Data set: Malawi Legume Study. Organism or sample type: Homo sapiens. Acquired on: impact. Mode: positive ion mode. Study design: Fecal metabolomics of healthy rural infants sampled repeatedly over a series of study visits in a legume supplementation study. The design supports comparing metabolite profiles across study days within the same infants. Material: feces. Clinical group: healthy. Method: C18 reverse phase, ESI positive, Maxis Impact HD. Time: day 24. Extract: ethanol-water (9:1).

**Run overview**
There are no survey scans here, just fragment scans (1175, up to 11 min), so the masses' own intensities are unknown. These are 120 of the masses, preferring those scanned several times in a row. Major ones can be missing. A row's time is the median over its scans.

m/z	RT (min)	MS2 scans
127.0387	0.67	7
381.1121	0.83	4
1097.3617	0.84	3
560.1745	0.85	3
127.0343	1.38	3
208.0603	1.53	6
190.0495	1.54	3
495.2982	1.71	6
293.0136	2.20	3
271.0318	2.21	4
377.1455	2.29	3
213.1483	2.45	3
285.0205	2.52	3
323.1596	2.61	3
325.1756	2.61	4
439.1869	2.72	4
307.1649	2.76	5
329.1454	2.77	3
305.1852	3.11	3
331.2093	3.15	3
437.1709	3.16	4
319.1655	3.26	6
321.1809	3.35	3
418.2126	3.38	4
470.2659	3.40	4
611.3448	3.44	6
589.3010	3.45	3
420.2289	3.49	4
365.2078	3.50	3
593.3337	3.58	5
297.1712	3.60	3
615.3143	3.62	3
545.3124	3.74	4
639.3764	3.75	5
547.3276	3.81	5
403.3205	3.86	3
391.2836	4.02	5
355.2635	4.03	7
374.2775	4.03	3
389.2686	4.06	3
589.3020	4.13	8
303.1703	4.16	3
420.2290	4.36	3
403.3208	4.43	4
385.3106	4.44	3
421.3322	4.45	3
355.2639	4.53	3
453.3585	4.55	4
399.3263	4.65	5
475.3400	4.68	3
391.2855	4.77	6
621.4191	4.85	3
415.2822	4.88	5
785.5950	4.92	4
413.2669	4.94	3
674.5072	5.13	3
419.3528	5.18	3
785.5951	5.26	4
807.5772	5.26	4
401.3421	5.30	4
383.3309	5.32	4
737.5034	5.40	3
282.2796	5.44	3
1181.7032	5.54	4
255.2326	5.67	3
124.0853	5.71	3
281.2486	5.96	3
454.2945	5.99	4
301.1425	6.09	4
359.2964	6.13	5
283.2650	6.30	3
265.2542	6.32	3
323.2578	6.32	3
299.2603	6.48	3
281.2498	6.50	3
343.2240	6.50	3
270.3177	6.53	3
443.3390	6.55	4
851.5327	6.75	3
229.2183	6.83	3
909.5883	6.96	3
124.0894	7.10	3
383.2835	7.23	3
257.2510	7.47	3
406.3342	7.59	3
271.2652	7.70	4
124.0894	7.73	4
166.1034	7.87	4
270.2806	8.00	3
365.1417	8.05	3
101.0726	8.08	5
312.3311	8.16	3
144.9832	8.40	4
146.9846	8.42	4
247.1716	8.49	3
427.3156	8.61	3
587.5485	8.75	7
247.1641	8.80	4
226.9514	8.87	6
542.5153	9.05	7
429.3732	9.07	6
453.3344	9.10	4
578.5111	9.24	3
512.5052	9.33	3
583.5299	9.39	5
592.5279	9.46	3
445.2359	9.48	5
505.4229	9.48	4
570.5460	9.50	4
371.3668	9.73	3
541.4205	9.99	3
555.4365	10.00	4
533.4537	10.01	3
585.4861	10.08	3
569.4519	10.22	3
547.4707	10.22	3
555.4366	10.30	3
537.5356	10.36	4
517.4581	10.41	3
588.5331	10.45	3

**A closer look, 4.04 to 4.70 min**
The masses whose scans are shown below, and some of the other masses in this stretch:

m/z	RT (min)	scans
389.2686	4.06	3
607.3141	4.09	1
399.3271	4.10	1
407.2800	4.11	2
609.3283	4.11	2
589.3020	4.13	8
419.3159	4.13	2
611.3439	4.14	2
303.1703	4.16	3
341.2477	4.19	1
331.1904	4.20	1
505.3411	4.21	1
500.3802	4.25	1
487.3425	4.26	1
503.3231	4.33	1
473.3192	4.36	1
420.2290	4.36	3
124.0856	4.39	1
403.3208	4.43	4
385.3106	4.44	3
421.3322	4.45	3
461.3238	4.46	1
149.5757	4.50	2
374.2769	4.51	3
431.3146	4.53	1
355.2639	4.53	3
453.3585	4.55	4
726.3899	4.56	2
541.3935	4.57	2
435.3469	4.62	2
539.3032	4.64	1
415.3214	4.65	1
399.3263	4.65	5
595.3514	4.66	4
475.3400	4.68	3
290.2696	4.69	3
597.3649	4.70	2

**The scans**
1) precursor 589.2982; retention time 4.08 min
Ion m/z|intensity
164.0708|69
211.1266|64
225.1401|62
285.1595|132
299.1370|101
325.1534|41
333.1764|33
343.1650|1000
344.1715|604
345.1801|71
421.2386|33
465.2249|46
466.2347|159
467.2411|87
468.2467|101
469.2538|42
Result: [M+H]+ of C33H40N4O6; best candidate, uncertain: C=CC1=C(C)C(CC2=NC(=Cc3[nH]c(CC4NC(=O)C(C)=C4CC)c(C)c3CCC(=O)O)C(CCC(=O)O)=C2C)NC1=O. Likely class: Tetrapyrroles and derivatives.
Peaks:
- 468.2467 = C26H34N3O5+
- 465.2249 = C28H33O6+
- 345.1801 = C19H25N2O4+
- 343.1650 = C19H23N2O4+
- 285.1595 = C17H21N2O2+
- 225.1401 = C15H17N2+
- 164.0708 = C9H10NO2+
Candidates for C33H40N4O6 [M+H]+, with the chance of each:
- 0.52 C=CC1=C(C)C(CC2=NC(=Cc3[nH]c(CC4NC(=O)C(C)=C4CC)c(C)c3CCC(=O)O)C(CCC(=O)O)=C2C)NC1=O
- 0.48 other

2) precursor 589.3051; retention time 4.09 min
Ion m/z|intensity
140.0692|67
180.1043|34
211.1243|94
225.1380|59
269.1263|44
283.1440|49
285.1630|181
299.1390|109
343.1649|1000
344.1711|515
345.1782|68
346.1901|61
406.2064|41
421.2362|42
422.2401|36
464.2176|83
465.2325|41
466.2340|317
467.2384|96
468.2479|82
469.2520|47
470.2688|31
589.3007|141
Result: [M+H]+ of C33H40N4O6; best candidate, uncertain: C=CC1=C(C)C(CC2=NC(=Cc3[nH]c(CC4NC(=O)C(C)=C4CC)c(C)c3CCC(=O)O)C(CCC(=O)O)=C2C)NC1=O. Likely class: Tetrapyrroles and derivatives.
Peaks:
- 589.3007 = C33H41N4O6+ (precursor)
- 469.2520 = C30H33N2O3+
- 468.2479 = C26H34N3O5+
- 466.2340 = C26H32N3O5+
- 464.2176 = C26H30N3O5+
- 346.1901 = C22H24N3O+
- 345.1782 = C14H25N4O6+
- 343.1649 = C19H23N2O4+
- 299.1390 = C17H19N2O3+
- 285.1630 = C22H21+
- 283.1440 = C17H19N2O2+
- 225.1380 = C15H17N2+
- 211.1243 = C14H15N2+
Candidates for C33H40N4O6 [M+H]+, with the chance of each:
- 0.51 C=CC1=C(C)C(CC2=NC(=Cc3[nH]c(CC4NC(=O)C(C)=C4CC)c(C)c3CCC(=O)O)C(CCC(=O)O)=C2C)NC1=O
- 0.49 other

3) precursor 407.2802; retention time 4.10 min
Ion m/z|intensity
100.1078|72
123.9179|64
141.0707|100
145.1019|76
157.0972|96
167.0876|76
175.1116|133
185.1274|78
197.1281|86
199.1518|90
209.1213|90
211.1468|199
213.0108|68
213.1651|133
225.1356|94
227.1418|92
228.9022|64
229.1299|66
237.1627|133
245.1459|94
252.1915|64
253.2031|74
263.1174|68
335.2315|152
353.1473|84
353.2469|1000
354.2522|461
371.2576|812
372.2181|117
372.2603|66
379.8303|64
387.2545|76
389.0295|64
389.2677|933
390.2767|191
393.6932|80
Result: Likely formula C24H38O5 ([M+H]+, ion C24H39O5+). Likely class: Steroids and steroid derivatives.
Peaks:
- 389.2677 = C24H37O4+
- 371.2576 = C24H35O3+
- 353.2469 = C24H33O2+
- 213.1651 = C16H21+
- 211.1468 = C16H19+
- 175.1116 = C12H15O+
- 145.1019 = C11H13+
- 141.0707 = C11H9+

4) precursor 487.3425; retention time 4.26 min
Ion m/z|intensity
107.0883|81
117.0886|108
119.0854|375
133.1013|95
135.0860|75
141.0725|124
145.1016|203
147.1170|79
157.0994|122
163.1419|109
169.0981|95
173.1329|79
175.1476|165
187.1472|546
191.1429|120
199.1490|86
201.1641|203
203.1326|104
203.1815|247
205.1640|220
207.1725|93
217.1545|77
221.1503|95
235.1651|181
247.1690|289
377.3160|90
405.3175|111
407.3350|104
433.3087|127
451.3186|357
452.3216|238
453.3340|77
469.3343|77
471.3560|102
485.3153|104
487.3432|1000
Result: The ion is C30H47O5+.

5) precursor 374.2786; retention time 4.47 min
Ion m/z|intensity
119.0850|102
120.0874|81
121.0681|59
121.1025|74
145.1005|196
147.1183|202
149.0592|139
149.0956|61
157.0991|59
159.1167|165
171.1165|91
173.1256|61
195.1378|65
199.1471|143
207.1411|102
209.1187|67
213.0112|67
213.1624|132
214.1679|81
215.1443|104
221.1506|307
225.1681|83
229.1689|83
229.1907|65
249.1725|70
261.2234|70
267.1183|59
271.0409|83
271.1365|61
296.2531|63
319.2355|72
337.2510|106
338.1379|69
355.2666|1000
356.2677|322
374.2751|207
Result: Small ions: 159.1167 C12H15+, 121.1025 C9H13+.

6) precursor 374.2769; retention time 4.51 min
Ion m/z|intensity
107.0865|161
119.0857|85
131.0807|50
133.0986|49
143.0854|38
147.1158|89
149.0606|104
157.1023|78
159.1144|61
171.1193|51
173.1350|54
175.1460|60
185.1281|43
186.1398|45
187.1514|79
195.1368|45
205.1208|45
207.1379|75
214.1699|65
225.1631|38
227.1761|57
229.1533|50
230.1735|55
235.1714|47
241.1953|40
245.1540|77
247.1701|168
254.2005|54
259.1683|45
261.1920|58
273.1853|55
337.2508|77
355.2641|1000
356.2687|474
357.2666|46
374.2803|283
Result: Small ions: 157.1023 C12H13+, 119.0857 C9H11+, 107.0865 C8H11+.

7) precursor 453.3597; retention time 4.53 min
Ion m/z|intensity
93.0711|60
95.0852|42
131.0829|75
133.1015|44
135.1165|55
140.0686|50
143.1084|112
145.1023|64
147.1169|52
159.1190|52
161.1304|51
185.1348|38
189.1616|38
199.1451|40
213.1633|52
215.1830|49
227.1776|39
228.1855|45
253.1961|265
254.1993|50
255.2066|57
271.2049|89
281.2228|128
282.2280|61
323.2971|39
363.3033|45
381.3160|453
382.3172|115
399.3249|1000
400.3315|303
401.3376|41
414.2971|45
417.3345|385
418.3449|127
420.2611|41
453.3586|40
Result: [M+H]+ of C27H48O5; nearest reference CC(CO)C(O)CCC(C)C1CCC2C3C(O)CC4CC(O)CCC4(C)C3CC(O)C12C, or a close isomer. Could also be 5beta-Bufol (CC(CCCC(C)(O)CO)C1CCC2C3C(O)CC4CC(O)CCC4(C)C3CC(O)C12C). Class: Lipids and lipid-like molecules > Steroids and steroid derivatives.
Peaks:
- 453.3586 = C27H49O5+ (precursor)
- 417.3345 = C27H45O3+
- 399.3249 = C27H43O2+
- 381.3160 = C27H41O+
- 363.3033 = C27H39+
- 213.1633 = C16H21+
- 147.1169 = C11H15+
- 145.1023 = C11H13+
- 135.1165 = C10H15+
- 133.1015 = C10H13+

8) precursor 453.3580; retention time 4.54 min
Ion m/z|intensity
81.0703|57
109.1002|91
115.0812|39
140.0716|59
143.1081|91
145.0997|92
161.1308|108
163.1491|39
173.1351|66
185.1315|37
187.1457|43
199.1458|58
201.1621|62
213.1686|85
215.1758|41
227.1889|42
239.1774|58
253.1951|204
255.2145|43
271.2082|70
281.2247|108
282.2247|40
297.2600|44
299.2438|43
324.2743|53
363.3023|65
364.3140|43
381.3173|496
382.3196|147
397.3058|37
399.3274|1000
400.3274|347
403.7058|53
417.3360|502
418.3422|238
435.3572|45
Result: Tentatively 5beta-cholestane-3alpha,7alpha,12alpha,24,26-pentol, CC(CO)C(O)CCC(C)C1CCC2C3C(O)CC4CC(O)CCC4(C)C3CC(O)C12C or a related isomer (C27H48O5, [M+H]+). Likely class: Steroids and steroid derivatives.
Peaks:
- 417.3360 = C27H45O3+
- 399.3274 = C27H43O2+
- 381.3173 = C27H41O+
- 363.3023 = C27H39+
- 109.1002 = C8H13+
- 81.0703 = C6H9+

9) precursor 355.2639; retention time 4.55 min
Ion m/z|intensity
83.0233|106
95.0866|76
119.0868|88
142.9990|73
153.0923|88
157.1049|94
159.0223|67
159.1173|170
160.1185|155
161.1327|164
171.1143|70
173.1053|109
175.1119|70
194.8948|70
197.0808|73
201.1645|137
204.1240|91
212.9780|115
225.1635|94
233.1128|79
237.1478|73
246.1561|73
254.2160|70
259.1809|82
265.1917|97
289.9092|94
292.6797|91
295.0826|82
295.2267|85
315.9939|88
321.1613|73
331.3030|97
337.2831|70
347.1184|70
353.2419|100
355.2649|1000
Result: Ion formula probably C24H35O2+.

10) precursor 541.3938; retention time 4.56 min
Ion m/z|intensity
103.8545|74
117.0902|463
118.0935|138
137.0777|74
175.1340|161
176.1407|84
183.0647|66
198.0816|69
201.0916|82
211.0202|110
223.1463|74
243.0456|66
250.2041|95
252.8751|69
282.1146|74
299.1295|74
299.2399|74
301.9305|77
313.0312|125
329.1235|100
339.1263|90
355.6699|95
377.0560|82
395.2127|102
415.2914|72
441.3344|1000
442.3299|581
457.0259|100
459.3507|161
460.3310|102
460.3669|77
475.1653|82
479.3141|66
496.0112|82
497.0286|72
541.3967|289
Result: The ion is C27H57O10+. A better scan would help confirm this.

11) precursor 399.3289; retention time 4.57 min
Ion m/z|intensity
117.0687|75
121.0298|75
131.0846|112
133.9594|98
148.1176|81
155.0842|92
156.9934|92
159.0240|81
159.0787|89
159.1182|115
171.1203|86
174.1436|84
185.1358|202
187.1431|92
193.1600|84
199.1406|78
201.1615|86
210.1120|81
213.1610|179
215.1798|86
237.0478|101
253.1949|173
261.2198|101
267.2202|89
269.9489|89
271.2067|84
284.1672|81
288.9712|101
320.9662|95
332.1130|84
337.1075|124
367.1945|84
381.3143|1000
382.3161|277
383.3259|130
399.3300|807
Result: Ranked ion formulas (unconfirmed): C27H43O2+, score 0.77. Under C27H43O2+: assigned product ions: 381.3143 C27H41O+, 271.2067 C19H27O+, 261.2198 C18H29O+, 253.1949 C19H25+, 215.1798 C16H23+, 193.1600 C13H21O+, 159.1182 C12H15+, 131.0846 C10H11+, 117.0687 C9H9+.

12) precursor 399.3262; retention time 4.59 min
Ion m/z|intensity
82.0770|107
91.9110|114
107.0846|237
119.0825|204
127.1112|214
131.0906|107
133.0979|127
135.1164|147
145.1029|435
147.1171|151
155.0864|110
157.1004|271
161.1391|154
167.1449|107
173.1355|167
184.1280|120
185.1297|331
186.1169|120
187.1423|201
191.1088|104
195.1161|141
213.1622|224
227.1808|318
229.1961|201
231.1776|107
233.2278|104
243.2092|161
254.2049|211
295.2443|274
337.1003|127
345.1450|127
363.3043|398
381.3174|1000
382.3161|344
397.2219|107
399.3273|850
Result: The ion is C27H43O2+. Likely class: Steroids and steroid derivatives. Possibly formed in the source.
Peaks:
- 399.3273 = C27H43O2+ (precursor)
- 381.3174 = C27H41O+
- 363.3043 = C27H39+
- 295.2443 = C22H31+
- 243.2092 = C18H27+
- 233.2278 = C17H29+
- 229.1961 = C17H25+
- 227.1808 = C17H23+
- 213.1622 = C16H21+
- 195.1161 = C15H15+
- 157.1004 = C12H13+
- 155.0864 = C12H11+
- 147.1171 = C11H15+
- 135.1164 = C10H15+
- 127.1112 = C8H15O+
- 107.0846 = C8H11+

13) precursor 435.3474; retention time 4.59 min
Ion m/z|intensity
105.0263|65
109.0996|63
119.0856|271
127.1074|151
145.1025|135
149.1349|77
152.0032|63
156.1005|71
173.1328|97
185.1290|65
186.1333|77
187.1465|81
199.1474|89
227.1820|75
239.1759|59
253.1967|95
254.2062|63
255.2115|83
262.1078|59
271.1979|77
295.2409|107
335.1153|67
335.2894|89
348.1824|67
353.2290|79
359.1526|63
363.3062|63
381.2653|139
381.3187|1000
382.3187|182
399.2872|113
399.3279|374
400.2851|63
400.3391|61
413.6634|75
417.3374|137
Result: The ion is C27H47O4+.

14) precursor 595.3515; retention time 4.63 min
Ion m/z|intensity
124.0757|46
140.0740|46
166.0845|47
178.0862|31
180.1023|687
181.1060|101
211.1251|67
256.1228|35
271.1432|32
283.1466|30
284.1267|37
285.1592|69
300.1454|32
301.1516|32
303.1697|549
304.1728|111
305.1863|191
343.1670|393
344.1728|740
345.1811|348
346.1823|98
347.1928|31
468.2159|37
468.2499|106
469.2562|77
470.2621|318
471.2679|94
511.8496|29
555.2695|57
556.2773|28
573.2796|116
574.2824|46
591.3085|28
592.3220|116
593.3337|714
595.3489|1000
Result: Ion formula probably C33H47N4O6+. Likely class: Tetrapyrroles and derivatives.
Peaks:
- 595.3489 = C33H47N4O6+ (precursor)
- 470.2621 = C26H36N3O5+
- 469.2562 = C28H37O6+
- 468.2159 = C25H30N3O6+
- 347.1928 = C14H27N4O6+
- 345.1811 = C19H25N2O4+
- 305.1863 = C17H25N2O3+
- 303.1697 = C17H23N2O3+
- 301.1516 = C12H21N4O5+
- 300.1454 = C14H22NO6+
- 285.1592 = C17H21N2O2+
- 283.1466 = C22H19+
- 271.1432 = C16H19N2O2+
- 180.1023 = C10H14NO2+
- 178.0862 = C10H12NO2+
- 124.0757 = C7H10NO+

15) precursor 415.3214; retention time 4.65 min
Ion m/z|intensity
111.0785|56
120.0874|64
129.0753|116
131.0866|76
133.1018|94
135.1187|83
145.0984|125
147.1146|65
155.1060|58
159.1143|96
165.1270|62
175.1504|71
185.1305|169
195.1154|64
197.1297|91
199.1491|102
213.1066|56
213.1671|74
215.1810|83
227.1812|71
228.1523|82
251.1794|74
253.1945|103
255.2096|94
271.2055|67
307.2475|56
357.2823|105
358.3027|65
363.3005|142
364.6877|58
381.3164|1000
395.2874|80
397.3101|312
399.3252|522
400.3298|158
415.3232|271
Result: The ion is C27H43O3+.

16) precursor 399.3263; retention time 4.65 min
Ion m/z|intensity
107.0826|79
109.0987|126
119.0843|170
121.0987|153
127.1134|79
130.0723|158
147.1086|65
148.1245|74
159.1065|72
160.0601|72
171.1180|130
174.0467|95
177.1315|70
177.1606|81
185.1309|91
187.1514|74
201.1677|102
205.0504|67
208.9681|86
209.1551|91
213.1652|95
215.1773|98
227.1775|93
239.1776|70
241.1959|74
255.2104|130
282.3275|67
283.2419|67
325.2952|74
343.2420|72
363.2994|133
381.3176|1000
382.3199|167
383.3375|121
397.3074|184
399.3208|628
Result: Precursor loses H2O to 381.3176. Ranked ion formulas (unconfirmed): C27H43O2+, score 0.94. Under C27H43O2+: fragment formulas: 381.3176 C27H41O+, 283.2419 C21H31+, 255.2104 C19H27+, 241.1959 C18H25+, 239.1776 C18H23+, 213.1652 C16H21+, 209.1551 C13H21O2+, 171.1180 C13H15+.

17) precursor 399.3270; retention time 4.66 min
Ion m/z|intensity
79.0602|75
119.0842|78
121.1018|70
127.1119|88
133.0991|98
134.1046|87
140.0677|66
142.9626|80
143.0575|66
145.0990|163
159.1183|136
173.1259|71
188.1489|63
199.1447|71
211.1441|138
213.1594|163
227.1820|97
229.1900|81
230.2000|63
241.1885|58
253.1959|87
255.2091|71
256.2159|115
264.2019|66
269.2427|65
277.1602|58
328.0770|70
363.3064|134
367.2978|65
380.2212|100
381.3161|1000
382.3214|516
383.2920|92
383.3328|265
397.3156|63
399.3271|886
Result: The ion is C27H43O2+. Likely class: Steroids and steroid derivatives. Possibly formed in the source.
Peaks:
- 399.3271 = C27H43O2+ (precursor)
- 383.2920 = C26H39O2+
- 381.3161 = C27H41O+
- 367.2978 = C26H39O+
- 363.3064 = C27H39+
- 255.2091 = C19H27+
- 253.1959 = C19H25+
- 127.1119 = C8H15O+
- 121.1018 = C9H13+

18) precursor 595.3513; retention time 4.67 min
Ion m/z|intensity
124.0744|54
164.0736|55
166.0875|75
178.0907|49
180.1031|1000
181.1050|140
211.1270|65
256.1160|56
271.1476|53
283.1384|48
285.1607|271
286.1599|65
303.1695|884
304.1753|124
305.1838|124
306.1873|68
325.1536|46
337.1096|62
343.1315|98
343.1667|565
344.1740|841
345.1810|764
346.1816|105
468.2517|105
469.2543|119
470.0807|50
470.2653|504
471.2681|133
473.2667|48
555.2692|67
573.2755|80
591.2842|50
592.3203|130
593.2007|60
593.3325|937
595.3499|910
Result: Ion formula probably C33H47N4O6+. Likely class: Tetrapyrroles and derivatives.
Peaks:
- 595.3499 = C33H47N4O6+ (precursor)
- 470.2653 = C26H36N3O5+
- 345.1810 = C19H25N2O4+
- 344.1740 = C22H22N3O+
- 343.1315 = C18H19N2O5+
- 337.1096 = C20H17O5+
- 325.1536 = C19H21N2O3+
- 306.1873 = C21H24NO+
- 303.1695 = C17H23N2O3+
- 286.1599 = C21H20N+
- 285.1607 = C17H21N2O2+
- 283.1384 = C12H19N4O4+
- 271.1476 = C21H19+
- 180.1031 = C10H14NO2+
- 166.0875 = C9H12NO2+

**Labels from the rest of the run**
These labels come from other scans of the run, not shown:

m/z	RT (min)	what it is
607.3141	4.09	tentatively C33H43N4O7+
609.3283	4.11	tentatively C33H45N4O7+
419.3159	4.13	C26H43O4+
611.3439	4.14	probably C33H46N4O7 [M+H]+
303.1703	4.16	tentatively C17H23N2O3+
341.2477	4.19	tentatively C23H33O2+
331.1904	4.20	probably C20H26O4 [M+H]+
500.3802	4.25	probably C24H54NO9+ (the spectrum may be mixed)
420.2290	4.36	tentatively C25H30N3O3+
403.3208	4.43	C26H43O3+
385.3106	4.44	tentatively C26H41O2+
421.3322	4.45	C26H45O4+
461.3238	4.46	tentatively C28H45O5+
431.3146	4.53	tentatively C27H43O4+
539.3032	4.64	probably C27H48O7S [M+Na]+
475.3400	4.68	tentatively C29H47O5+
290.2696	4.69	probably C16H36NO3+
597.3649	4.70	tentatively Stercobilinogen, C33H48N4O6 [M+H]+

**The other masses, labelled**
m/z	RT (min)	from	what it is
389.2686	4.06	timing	probably [M+H-H2O]+ of the molecule that gives 407.2800 (C24H38O5)
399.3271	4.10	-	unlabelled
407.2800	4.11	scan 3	probably C24H38O5 [M+H]+
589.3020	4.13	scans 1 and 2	tentatively C=CC1=C(C)C(CC2=NC(=Cc3[nH]c(CC4NC(=O)C(C)=C4CC)c(C)c3CCC(=O)O)C(CCC(=O)O)=C2C)NC1=O, C33H40N4O6 [M+H]+
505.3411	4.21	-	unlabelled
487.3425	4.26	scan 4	probably C30H47O5+
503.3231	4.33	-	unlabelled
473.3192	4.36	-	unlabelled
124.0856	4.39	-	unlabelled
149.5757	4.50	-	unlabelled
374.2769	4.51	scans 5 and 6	unlabelled
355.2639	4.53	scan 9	tentatively C24H35O2+
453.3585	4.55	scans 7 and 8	tentatively CC(CO)C(O)CCC(C)C1CCC2C3C(O)CC4CC(O)CCC4(C)C3CC(O)C12C or an isomer, C27H48O5 [M+H]+
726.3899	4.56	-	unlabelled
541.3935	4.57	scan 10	probably C27H57O10+
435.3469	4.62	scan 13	probably C27H47O4+
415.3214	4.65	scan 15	probably C27H43O3+
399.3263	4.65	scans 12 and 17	C27H43O2+
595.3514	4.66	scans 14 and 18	tentatively C33H47N4O6+

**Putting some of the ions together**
- At 4.11 min, 2 masses probably come from one molecule, C24H38O5: 407.2800 [M+H]+ and 389.2686 [M+H-H2O]+.